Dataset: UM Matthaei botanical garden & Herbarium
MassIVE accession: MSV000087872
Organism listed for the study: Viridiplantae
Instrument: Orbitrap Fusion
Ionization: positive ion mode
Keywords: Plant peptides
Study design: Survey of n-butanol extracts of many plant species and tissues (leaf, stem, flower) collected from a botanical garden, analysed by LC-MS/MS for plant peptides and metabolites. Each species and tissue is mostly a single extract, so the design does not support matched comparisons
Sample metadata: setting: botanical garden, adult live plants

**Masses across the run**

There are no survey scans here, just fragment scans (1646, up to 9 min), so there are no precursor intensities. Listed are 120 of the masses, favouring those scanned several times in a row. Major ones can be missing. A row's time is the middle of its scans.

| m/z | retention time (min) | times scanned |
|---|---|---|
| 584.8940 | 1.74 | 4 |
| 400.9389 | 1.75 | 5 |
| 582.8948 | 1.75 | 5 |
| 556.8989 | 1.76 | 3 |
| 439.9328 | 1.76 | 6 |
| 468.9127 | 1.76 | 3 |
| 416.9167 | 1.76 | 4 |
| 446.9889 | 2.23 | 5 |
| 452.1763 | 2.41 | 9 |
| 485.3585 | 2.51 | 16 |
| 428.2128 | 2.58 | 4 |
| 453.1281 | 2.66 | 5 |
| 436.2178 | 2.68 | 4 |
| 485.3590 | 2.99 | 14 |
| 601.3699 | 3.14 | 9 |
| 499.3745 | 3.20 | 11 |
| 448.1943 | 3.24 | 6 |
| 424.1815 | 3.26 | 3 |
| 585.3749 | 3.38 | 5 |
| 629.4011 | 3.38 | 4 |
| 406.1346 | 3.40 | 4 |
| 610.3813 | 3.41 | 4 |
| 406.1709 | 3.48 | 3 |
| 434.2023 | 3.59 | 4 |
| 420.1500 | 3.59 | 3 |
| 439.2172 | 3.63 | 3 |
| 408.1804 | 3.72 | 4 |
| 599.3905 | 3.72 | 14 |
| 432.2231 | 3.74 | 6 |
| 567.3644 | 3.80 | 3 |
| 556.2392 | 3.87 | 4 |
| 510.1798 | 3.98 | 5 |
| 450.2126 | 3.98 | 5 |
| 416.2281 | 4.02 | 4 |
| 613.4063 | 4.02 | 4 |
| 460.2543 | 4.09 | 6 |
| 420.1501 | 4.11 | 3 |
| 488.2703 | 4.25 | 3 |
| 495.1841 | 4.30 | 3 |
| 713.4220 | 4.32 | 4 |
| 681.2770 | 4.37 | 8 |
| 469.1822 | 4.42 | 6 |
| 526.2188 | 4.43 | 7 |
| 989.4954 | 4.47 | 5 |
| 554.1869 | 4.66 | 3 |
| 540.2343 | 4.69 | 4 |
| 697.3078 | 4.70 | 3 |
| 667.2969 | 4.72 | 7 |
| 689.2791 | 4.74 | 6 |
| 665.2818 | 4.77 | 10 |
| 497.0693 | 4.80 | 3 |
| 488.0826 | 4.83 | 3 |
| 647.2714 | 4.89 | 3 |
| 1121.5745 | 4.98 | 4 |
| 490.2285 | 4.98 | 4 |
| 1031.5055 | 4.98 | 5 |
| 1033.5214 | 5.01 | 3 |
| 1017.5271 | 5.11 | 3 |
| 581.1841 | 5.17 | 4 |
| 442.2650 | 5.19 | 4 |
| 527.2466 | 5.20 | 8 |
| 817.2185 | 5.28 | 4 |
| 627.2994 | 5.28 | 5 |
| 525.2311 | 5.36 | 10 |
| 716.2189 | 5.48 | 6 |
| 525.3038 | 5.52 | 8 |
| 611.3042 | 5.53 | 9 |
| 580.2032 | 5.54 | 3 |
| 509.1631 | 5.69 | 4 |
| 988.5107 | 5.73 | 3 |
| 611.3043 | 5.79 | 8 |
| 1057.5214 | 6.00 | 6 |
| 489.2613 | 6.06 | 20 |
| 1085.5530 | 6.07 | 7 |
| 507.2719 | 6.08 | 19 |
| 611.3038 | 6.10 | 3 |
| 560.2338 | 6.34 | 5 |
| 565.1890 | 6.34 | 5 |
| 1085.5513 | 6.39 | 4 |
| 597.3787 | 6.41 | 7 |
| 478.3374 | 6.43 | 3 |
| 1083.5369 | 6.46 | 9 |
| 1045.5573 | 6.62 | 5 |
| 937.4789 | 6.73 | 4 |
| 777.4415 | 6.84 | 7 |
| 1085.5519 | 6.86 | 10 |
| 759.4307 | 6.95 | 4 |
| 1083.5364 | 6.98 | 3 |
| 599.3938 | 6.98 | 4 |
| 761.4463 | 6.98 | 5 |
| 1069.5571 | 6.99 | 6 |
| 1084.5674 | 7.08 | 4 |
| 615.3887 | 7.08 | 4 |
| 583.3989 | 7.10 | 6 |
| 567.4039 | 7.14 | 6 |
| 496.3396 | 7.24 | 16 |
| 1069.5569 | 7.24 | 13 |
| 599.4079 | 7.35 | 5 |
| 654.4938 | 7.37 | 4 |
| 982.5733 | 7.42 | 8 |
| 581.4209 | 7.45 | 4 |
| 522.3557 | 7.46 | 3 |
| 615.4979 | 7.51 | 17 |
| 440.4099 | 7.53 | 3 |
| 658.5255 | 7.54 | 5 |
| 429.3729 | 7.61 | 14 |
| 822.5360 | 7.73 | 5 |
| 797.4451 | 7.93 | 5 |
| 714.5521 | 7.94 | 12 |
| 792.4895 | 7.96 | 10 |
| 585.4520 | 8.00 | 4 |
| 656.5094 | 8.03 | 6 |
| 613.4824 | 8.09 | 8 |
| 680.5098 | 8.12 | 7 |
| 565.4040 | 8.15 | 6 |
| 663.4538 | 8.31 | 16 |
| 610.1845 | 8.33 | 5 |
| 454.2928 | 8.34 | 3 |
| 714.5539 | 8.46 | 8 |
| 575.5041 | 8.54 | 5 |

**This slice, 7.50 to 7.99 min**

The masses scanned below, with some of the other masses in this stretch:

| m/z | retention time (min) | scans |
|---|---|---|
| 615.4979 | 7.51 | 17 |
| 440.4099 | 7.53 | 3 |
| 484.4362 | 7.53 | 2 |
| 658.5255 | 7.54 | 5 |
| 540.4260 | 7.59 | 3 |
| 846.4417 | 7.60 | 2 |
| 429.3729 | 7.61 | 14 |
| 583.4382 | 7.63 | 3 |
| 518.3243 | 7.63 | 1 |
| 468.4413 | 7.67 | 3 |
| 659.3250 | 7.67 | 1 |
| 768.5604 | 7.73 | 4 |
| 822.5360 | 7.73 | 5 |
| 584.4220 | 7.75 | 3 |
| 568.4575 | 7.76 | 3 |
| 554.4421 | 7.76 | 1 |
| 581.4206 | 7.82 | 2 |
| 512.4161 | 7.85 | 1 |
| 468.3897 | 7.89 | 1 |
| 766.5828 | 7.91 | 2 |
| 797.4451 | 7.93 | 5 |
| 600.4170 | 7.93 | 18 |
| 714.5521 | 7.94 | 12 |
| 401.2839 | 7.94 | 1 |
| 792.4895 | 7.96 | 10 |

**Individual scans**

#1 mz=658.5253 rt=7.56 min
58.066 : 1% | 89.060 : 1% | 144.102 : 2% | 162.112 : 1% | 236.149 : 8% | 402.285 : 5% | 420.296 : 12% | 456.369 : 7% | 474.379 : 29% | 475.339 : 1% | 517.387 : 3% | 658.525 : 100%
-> Tentative composition C37H72NO8+.
Peak formulas, by exact mass:
- 658.525 = C37H72NO8+ precursor
- 474.379 = C26H52NO6+ (C11H20O2 lost)
- 456.369 = C26H50NO5+
- 420.296 = C21H42NO7+
- 402.285 = C21H40NO6+
- 236.149 = C10H22NO5+
- 144.102 = C7H14NO2+

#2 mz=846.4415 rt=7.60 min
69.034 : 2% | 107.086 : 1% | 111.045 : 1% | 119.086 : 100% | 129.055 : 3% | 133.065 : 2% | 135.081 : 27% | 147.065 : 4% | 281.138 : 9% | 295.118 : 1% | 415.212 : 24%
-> Small ions: 135.081 C9H11O+, 119.086 C9H11+.

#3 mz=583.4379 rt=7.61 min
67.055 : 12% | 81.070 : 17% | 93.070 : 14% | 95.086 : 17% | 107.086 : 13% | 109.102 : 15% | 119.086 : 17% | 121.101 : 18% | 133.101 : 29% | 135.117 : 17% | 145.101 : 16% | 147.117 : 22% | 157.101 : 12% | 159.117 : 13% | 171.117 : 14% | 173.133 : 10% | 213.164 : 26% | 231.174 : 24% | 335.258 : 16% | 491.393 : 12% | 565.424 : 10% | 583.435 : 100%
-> Tentative composition C37H59O5+.
Peak formulas, by exact mass:
- 583.435 = C37H59O5+ precursor
- 565.424 = C37H57O4+ (H2O lost)
- 335.258 = C21H35O3+
- 231.174 = C16H23O+
- 213.164 = C16H21+
- 173.133 = C13H17+
- 171.117 = C13H15+
- 159.117 = C12H15+
- 157.101 = C12H13+
- 147.117 = C11H15+
- 145.101 = C11H13+
- 135.117 = C10H15+
- 133.101 = C10H13+
- 121.101 = C9H13+
- 119.086 = C9H11+
- 109.102 = C8H13+
- 107.086 = C8H11+
- 95.086 = C7H11+
- 93.070 = C7H9+
- 81.070 = C6H9+
- 67.055 = C5H7+

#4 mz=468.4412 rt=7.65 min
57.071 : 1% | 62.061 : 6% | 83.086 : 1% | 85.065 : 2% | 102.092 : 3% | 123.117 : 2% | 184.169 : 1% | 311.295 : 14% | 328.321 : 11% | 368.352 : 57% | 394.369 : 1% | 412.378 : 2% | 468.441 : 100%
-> [M+H]+ of C29H57NO3; probably CCCCCCCCCCCCCCCCCC(=O)OCCN1C(C)(C)CC(O)CC1(C)C or a near isomer. Confidence 0.71.
Peak formulas, by exact mass:
- 468.441 = C29H58NO3+ precursor
- 368.352 = C23H46NO2+ (C6H12O lost)
- 328.321 = C20H42NO2+ (C9H16O lost)
- 311.295 = C20H39O2+ (C9H19NO lost)
- 123.117 = C9H15+
- 102.092 = C5H12NO+
- 62.061 = C2H8NO+

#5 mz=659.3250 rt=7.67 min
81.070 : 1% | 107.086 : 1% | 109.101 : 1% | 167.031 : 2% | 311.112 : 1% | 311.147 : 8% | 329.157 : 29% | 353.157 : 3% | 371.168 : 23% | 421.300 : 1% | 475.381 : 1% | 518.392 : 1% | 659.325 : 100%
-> Ion C30H52NaO14+, likely [M+Na]+ of C30H52O14; structure open. Confidence 1.00.
Peak formulas, by exact mass:
- 659.325 = C30H52NaO14+ precursor
- 371.168 = C16H28NaO8+
- 353.157 = C16H26NaO7+
- 329.157 = C14H26NaO7+
- 311.147 = C14H24NaO6+
- 167.031 = C6H8NaO4+

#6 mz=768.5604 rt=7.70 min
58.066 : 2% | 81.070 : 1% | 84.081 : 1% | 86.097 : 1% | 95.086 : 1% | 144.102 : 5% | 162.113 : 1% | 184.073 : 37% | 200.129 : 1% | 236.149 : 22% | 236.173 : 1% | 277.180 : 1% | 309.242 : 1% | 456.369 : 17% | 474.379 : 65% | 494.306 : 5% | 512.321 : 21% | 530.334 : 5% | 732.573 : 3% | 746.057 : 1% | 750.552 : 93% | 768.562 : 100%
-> Precursor loses H2O to 750.552. Small ions: 144.102 C7H14NO2+.

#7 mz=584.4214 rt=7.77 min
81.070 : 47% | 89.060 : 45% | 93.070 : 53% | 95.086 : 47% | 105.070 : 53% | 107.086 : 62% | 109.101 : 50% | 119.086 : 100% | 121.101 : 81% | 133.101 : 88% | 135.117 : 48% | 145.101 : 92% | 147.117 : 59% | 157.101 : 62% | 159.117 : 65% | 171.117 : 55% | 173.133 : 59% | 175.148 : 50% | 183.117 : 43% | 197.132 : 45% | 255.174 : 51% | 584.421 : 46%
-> Small ions: 173.133 C13H17+, 171.117 C13H15+, 159.117 C12H15+, 157.101 C12H13+, 147.117 C11H15+, 145.101 C11H13+, 135.117 C10H15+, 133.101 C10H13+, 121.101 C9H13+, 119.086 C9H11+, 109.101 C8H13+, 107.086 C8H11+, 105.070 C8H9+, 95.086 C7H11+, 93.070 C7H9+, 89.060 C4H9O2+, 81.070 C6H9+. Often a marker: 89.060 (polyethylene glycol unit); isomers are possible.

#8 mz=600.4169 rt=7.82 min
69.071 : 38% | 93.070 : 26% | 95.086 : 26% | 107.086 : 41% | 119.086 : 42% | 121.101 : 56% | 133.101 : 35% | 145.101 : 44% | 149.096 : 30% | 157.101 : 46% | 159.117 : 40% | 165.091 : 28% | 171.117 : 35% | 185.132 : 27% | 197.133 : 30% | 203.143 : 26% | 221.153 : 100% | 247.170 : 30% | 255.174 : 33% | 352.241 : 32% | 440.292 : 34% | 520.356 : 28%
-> Small ions: 171.117 C13H15+, 159.117 C12H15+, 157.101 C12H13+, 149.096 C10H13O+, 145.101 C11H13+, 133.101 C10H13+, 121.101 C9H13+, 119.086 C9H11+, 107.086 C8H11+, 95.086 C7H11+, 93.070 C7H9+, 69.071 C5H9+. Tentative formulas, best first: C36H59NO4P+ 0.15.

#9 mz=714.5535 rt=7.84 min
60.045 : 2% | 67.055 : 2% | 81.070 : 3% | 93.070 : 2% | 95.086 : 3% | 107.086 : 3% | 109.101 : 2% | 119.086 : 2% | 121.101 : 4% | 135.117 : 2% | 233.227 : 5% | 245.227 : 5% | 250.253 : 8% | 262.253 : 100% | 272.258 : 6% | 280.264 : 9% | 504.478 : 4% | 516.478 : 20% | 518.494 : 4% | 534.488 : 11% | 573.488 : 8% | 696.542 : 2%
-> Tentatively the lipid HexCer 34:2;O3 (C40H75NO9, [M+H]+). Confidence 0.63.
Peak formulas, by exact mass:
- 573.488 = C37H65O4+
- 534.488 = C34H64NO3+ (C6H12O6 lost)
- 518.494 = C34H64NO2+ (C6H12O7 lost)
- 516.478 = C34H62NO2+ (C6H14O7 lost)
- 280.264 = C18H34NO+
- 272.258 = C16H34NO2+
- 262.253 = C18H32N+
- 250.253 = C17H32N+
- 245.227 = C18H29+
- 233.227 = C17H29+

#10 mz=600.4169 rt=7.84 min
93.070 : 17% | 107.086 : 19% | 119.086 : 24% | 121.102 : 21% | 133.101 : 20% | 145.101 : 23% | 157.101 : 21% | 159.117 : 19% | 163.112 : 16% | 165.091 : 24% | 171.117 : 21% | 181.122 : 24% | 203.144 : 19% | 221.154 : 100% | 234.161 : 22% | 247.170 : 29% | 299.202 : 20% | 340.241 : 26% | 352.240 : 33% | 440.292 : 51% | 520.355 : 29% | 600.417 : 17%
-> Small ions: 171.117 C13H15+, 163.112 C11H15O+, 159.117 C12H15+, 157.101 C12H13+, 145.101 C11H13+, 133.101 C10H13+, 121.102 C9H13+, 119.086 C9H11+, 107.086 C8H11+, 93.070 C7H9+. Tentative formulas, best first: C36H59NO4P+ 0.15.

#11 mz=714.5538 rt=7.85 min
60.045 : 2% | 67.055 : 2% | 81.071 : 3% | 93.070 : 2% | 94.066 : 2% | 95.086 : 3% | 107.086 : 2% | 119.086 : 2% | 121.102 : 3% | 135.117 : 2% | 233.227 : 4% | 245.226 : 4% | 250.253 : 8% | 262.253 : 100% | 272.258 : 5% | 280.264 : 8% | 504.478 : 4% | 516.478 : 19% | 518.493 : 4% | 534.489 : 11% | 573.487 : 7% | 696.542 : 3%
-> Tentatively the lipid HexCer 34:2;O3 (C40H75NO9, [M+H]+). Confidence 0.63.
Peak formulas, by exact mass:
- 573.487 = C37H65O4+
- 534.489 = C34H64NO3+ (C6H12O6 lost)
- 516.478 = C34H62NO2+ (C6H14O7 lost)
- 504.478 = C33H62NO2+
- 280.264 = C18H34NO+
- 272.258 = C16H34NO2+
- 262.253 = C18H32N+
- 250.253 = C17H32N+
- 245.226 = C18H29+
- 233.227 = C17H29+

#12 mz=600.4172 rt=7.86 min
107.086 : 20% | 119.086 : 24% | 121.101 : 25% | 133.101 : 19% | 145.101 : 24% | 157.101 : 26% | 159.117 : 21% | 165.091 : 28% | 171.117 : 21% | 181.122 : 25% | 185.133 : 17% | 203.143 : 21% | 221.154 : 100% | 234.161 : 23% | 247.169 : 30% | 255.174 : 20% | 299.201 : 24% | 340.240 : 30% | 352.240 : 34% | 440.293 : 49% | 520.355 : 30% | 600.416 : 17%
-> Small ions: 171.117 C13H15+, 159.117 C12H15+, 157.101 C12H13+, 145.101 C11H13+, 133.101 C10H13+, 121.101 C9H13+, 119.086 C9H11+, 107.086 C8H11+. Tentative formulas, best first: C36H59NO4P+ 0.24.

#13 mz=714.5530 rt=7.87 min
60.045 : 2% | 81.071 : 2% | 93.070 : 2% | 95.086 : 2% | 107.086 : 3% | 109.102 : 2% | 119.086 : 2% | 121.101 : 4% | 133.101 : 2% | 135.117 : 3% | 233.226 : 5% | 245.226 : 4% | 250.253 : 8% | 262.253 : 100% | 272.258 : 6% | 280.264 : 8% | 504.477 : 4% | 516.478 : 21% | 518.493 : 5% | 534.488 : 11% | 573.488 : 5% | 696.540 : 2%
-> Tentatively the lipid HexCer 34:2;O3 (C40H75NO9, [M+H]+). Confidence 0.63.
Peak formulas, by exact mass:
- 573.488 = C37H65O4+
- 534.488 = C34H64NO3+ (C6H12O6 lost)
- 518.493 = C34H64NO2+ (C6H12O7 lost)
- 516.478 = C34H62NO2+ (C6H14O7 lost)
- 504.477 = C33H62NO2+
- 280.264 = C18H34NO+
- 272.258 = C16H34NO2+
- 262.253 = C18H32N+
- 250.253 = C17H32N+
- 245.226 = C18H29+
- 233.226 = C17H29+

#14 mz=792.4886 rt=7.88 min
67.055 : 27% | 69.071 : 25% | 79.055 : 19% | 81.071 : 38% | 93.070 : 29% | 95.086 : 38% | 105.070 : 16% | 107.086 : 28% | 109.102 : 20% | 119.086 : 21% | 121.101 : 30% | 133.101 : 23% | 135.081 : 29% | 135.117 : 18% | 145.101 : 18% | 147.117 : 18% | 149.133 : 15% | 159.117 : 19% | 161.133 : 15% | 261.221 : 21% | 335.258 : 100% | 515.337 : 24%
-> Tentative composition C43H70NO12+. Confidence 0.65.
Peak formulas, by exact mass:
- 515.337 = C31H47O6+
- 335.258 = C21H35O3+
- 261.221 = C18H29O+
- 161.133 = C12H17+
- 159.117 = C12H15+
- 149.133 = C11H17+
- 147.117 = C11H15+
- 145.101 = C11H13+
- 135.117 = C10H15+
- 135.081 = C9H11O+
- 133.101 = C10H13+
- 121.101 = C9H13+
- 119.086 = C9H11+
- 109.102 = C8H13+
- 107.086 = C8H11+
- 105.070 = C8H9+
- 95.086 = C7H11+
- 93.070 = C7H9+
- 81.071 = C6H9+
- 79.055 = C6H7+
- 69.071 = C5H9+
- 67.055 = C5H7+

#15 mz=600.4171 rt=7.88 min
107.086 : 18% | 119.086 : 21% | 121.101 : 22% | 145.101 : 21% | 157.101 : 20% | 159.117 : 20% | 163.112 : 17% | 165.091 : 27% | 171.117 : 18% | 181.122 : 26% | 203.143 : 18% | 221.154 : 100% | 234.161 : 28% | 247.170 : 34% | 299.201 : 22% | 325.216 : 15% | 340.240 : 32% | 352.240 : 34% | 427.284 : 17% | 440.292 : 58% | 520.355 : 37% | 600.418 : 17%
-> Small ions: 171.117 C13H15+, 163.112 C11H15O+, 159.117 C12H15+, 157.101 C12H13+, 145.101 C11H13+, 121.101 C9H13+, 119.086 C9H11+, 107.086 C8H11+. Tentative formulas, best first: C36H59NO4P+ 0.22.

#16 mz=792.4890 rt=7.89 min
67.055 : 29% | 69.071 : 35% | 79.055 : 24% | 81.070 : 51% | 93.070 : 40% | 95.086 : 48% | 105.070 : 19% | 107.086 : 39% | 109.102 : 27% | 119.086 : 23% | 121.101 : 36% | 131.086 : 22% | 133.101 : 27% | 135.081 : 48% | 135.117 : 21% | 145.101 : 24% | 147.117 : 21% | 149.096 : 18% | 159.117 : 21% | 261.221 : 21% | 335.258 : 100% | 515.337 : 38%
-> Tentative composition C43H70NO12+. Confidence 0.65.
Peak formulas, by exact mass:
- 515.337 = C31H47O6+
- 335.258 = C21H35O3+
- 261.221 = C18H29O+
- 159.117 = C12H15+
- 149.096 = C10H13O+
- 147.117 = C11H15+
- 145.101 = C11H13+
- 135.117 = C10H15+
- 135.081 = C9H11O+
- 133.101 = C10H13+
- 131.086 = C10H11+
- 121.101 = C9H13+
- 119.086 = C9H11+
- 109.102 = C8H13+
- 107.086 = C8H11+
- 105.070 = C8H9+
- 95.086 = C7H11+
- 93.070 = C7H9+
- 81.070 = C6H9+
- 79.055 = C6H7+
- 69.071 = C5H9+
- 67.055 = C5H7+

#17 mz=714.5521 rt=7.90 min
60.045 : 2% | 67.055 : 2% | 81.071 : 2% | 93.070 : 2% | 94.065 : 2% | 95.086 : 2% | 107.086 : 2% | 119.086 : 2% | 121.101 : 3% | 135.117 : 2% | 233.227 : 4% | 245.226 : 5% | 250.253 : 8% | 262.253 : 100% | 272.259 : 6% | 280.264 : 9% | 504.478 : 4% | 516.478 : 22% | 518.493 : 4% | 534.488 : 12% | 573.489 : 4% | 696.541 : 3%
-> Tentatively the lipid HexCer 34:2;O3 (C40H75NO9, [M+H]+). Confidence 0.63.
Peak formulas, by exact mass:
- 573.489 = C37H65O4+
- 534.488 = C34H64NO3+ (C6H12O6 lost)
- 518.493 = C34H64NO2+ (C6H12O7 lost)
- 516.478 = C34H62NO2+ (C6H14O7 lost)
- 504.478 = C33H62NO2+
- 280.264 = C18H34NO+
- 272.259 = C16H34NO2+
- 262.253 = C18H32N+
- 250.253 = C17H32N+
- 245.226 = C18H29+
- 233.227 = C17H29+

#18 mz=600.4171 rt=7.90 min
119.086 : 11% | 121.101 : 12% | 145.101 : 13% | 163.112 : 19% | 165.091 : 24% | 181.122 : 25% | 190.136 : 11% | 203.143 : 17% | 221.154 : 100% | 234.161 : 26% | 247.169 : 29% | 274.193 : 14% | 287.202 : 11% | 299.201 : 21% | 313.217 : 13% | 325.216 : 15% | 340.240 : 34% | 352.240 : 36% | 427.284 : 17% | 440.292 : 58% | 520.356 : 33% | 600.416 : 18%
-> Small ions: 163.112 C11H15O+, 145.101 C11H13+, 121.101 C9H13+, 119.086 C9H11+. Tentative formulas, best first: C36H59NO4P+ 0.22.

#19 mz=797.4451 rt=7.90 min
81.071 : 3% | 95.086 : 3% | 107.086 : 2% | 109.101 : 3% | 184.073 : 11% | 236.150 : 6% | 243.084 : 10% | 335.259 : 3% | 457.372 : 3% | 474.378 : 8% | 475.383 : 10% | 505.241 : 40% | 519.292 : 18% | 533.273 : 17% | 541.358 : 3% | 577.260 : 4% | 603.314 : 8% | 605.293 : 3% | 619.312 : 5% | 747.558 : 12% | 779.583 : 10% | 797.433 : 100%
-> Tentatively arabidopside A, CCC=CCC1C(=O)C=CC1CCCCCCCC(=O)OCC(COC1OC(CO)C(O)C(O)C1O)OC(=O)CCCCCC1C=CC(=O)C1CC=CCC or a related isomer (C43H66O12, [M+Na]+). A better scan would help confirm this. Confidence 0.51.
Peak formulas, by exact mass:
- 605.293 = C30H46NaO11+ (C13H20O lost)
- 603.314 = C31H48NaO10+ (C12H18O2 lost)
- 541.358 = C26H53O11+
- 519.292 = C27H44NaO8+
- 505.241 = C25H38NaO9+
- 335.259 = C21H35O3+
- 243.084 = C9H16NaO6+
- 109.101 = C8H13+
- 107.086 = C8H11+
- 95.086 = C7H11+
- 81.071 = C6H9+
Ranked candidates for C43H66O12 [M+Na]+:
- arabidopside A, CCC=CCC1C(=O)C=CC1CCCCCCCC(=O)OCC(COC1OC(CO)C(O)C(O)C1O)OC(=O)CCCCCC1C=CC(=O)C1CC=CCC (0.28)
- CCC=CCC1C(=O)C=CC1CCCCCCCC(=O)OC(COC(=O)CCCCCC1C=CC(=O)C1CC=CCC)COC1OC(CO)C(O)C(O)C1O (in silico) (0.03)
- none of these (0.69)

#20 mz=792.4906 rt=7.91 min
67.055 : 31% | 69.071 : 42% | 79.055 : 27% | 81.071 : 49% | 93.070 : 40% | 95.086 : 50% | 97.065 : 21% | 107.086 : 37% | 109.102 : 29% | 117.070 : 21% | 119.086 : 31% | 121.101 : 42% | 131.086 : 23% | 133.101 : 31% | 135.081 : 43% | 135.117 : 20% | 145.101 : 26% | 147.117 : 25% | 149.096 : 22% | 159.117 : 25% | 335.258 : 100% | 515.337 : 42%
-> Comes out with scan 19, and together they fit one molecule, C43H66O12, as [M+Na]+ there and [M+NH4]+ here. So this ion is probably C43H70NO12+.
Peak formulas, by exact mass:
- 515.337 = C31H47O6+
- 335.258 = C21H35O3+
- 159.117 = C12H15+
- 149.096 = C10H13O+
- 147.117 = C11H15+
- 145.101 = C11H13+
- 135.117 = C10H15+
- 135.081 = C9H11O+
- 133.101 = C10H13+
- 131.086 = C10H11+
- 121.101 = C9H13+
- 119.086 = C9H11+
- 117.070 = C9H9+
- 109.102 = C8H13+
- 107.086 = C8H11+
- 97.065 = C6H9O+
- 95.086 = C7H11+
- 93.070 = C7H9+
- 81.071 = C6H9+
- 79.055 = C6H7+
- 69.071 = C5H9+
- 67.055 = C5H7+

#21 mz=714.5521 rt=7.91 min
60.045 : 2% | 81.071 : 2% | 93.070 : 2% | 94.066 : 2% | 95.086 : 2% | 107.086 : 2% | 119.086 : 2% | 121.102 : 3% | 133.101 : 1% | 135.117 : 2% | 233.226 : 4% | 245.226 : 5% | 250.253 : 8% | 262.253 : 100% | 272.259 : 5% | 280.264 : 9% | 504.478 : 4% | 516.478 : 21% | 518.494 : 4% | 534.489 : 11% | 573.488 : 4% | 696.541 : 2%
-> Tentatively the lipid HexCer 34:2;O3 (C40H75NO9, [M+H]+). Confidence 0.63.
Peak formulas, by exact mass:
- 534.489 = C34H64NO3+ (C6H12O6 lost)
- 518.494 = C34H64NO2+ (C6H12O7 lost)
- 516.478 = C34H62NO2+ (C6H14O7 lost)
- 504.478 = C33H62NO2+
- 280.264 = C18H34NO+
- 272.259 = C16H34NO2+
- 262.253 = C18H32N+
- 250.253 = C17H32N+
- 245.226 = C18H29+
- 233.226 = C17H29+

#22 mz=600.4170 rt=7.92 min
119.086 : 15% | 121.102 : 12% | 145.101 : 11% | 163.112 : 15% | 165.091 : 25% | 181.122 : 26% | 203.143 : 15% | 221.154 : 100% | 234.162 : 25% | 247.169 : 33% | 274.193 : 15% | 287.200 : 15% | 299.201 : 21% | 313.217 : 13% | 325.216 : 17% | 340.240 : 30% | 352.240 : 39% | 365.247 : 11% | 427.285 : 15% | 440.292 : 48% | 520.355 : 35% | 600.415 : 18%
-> Small ions: 163.112 C11H15O+, 145.101 C11H13+, 121.102 C9H13+, 119.086 C9H11+. Tentative formulas, best first: C36H59NO4P+ 0.20.

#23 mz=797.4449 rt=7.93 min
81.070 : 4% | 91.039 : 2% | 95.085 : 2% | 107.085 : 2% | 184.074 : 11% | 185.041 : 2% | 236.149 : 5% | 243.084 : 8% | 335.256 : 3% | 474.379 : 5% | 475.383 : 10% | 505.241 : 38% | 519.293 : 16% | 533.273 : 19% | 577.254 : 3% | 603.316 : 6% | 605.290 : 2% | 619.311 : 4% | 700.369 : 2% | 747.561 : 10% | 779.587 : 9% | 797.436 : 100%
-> Small ions: 107.085 C8H11+, 95.085 C7H11+, 91.039 C3H7O3+, 81.070 C6H9+.

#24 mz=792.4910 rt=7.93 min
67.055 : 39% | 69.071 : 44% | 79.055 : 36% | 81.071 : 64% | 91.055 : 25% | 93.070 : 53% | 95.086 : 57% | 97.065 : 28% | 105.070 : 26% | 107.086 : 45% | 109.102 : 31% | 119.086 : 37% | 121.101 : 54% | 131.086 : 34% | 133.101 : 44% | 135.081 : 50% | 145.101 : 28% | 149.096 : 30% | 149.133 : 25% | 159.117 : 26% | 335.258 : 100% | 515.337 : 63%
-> Appears at about the same time as scan 19, and together they fit one molecule, C43H66O12, as [M+Na]+ there and [M+NH4]+ here. The ion is then C43H70NO12+.
Peak formulas, by exact mass:
- 515.337 = C31H47O6+
- 335.258 = C21H35O3+
- 159.117 = C12H15+
- 149.133 = C11H17+
- 149.096 = C10H13O+
- 145.101 = C11H13+
- 135.081 = C9H11O+
- 133.101 = C10H13+
- 131.086 = C10H11+
- 121.101 = C9H13+
- 119.086 = C9H11+
- 109.102 = C8H13+
- 107.086 = C8H11+
- 105.070 = C8H9+
- 97.065 = C6H9O+
- 95.086 = C7H11+
- 93.070 = C7H9+
- 91.055 = C7H7+
- 81.071 = C6H9+
- 79.055 = C6H7+
- 69.071 = C5H9+
- 67.055 = C5H7+

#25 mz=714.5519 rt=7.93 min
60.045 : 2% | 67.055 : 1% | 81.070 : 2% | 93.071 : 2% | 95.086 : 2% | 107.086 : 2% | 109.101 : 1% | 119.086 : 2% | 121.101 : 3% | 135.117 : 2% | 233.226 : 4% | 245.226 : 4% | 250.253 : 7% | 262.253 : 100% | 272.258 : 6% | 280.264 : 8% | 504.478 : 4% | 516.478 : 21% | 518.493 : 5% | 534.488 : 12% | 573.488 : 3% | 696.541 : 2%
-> Tentatively the lipid HexCer 34:2;O3 (C40H75NO9, [M+H]+). Confidence 0.63.
Peak formulas, by exact mass:
- 534.488 = C34H64NO3+ (C6H12O6 lost)
- 518.493 = C34H64NO2+ (C6H12O7 lost)
- 516.478 = C34H62NO2+ (C6H14O7 lost)
- 504.478 = C33H62NO2+
- 280.264 = C18H34NO+
- 272.258 = C16H34NO2+
- 262.253 = C18H32N+
- 250.253 = C17H32N+
- 245.226 = C18H29+
- 233.226 = C17H29+

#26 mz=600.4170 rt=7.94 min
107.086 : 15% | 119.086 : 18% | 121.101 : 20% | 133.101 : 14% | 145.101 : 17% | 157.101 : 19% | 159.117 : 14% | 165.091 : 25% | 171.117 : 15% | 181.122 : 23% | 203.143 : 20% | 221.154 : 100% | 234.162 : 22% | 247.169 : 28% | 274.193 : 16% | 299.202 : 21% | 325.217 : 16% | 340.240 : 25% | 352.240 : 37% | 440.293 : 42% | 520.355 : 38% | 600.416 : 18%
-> Small ions: 171.117 C13H15+, 159.117 C12H15+, 157.101 C12H13+, 145.101 C11H13+, 133.101 C10H13+, 121.101 C9H13+, 119.086 C9H11+, 107.086 C8H11+. Tentative formulas, best first: C36H59NO4P+ 0.20.

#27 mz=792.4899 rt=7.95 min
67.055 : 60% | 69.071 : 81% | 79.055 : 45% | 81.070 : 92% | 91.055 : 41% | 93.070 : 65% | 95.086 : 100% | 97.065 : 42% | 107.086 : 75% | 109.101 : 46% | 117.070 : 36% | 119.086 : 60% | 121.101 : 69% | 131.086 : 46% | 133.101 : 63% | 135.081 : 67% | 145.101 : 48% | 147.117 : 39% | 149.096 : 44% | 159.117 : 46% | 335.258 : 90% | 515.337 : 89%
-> Elutes with scan 19, and the two masses fit one molecule, C43H66O12, as [M+Na]+ there and [M+NH4]+ here. So this ion is probably C43H70NO12+.
Peak formulas, by exact mass:
- 515.337 = C31H47O6+
- 335.258 = C21H35O3+
- 159.117 = C12H15+
- 149.096 = C10H13O+
- 147.117 = C11H15+
- 145.101 = C11H13+
- 135.081 = C9H11O+
- 133.101 = C10H13+
- 131.086 = C10H11+
- 121.101 = C9H13+
- 119.086 = C9H11+
- 117.070 = C9H9+
- 109.101 = C8H13+
- 107.086 = C8H11+
- 97.065 = C6H9O+
- 95.086 = C7H11+
- 93.070 = C7H9+
- 91.055 = C7H7+
- 81.070 = C6H9+
- 79.055 = C6H7+
- 69.071 = C5H9+
- 67.055 = C5H7+

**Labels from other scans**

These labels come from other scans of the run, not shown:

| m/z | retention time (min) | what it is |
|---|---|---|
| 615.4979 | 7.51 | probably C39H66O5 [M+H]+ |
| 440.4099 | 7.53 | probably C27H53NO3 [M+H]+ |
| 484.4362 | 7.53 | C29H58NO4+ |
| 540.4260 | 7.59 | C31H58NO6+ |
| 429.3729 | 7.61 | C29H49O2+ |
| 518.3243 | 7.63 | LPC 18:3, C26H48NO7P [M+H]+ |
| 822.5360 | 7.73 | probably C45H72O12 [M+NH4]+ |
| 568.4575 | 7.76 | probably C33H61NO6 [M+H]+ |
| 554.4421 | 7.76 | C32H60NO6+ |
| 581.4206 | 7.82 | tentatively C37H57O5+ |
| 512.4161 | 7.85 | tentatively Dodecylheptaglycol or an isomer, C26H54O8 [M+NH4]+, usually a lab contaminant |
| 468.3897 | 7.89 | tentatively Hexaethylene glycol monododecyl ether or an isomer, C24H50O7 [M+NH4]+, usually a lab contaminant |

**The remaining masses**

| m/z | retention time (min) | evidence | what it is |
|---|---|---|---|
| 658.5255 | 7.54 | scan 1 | tentatively C37H72NO8+ |
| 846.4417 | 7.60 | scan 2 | unknown |
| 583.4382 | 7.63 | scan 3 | tentatively C37H59O5+ |
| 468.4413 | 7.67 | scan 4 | likely CCCCCCCCCCCCCCCCCC(=O)OCCN1C(C)(C)CC(O)CC1(C)C or an isomer, C29H57NO3 [M+H]+, usually a lab contaminant |
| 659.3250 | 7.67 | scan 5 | probably C30H52O14 [M+Na]+ |
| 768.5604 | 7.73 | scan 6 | unknown |
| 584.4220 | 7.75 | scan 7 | unknown |
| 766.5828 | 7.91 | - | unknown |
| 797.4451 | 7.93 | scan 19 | tentatively arabidopside A or an isomer, C43H66O12 [M+Na]+ |
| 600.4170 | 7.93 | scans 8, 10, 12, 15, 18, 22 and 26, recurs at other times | unknown (perhaps background, or a peak's tail) |
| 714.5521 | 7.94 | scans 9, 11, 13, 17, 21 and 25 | tentatively HexCer 34:2;O3, C40H75NO9 [M+H]+ |
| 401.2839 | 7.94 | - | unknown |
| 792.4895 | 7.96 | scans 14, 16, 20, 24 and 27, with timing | probably [M+NH4]+ of the molecule that gives 797.4451 (tentatively arabidopside A or an isomer) |

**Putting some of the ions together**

- At 7.93 min, 2 masses probably come from one molecule, tentatively arabidopside A or an isomer (C43H66O12): 797.4451 [M+Na]+ and 792.4895 [M+NH4]+.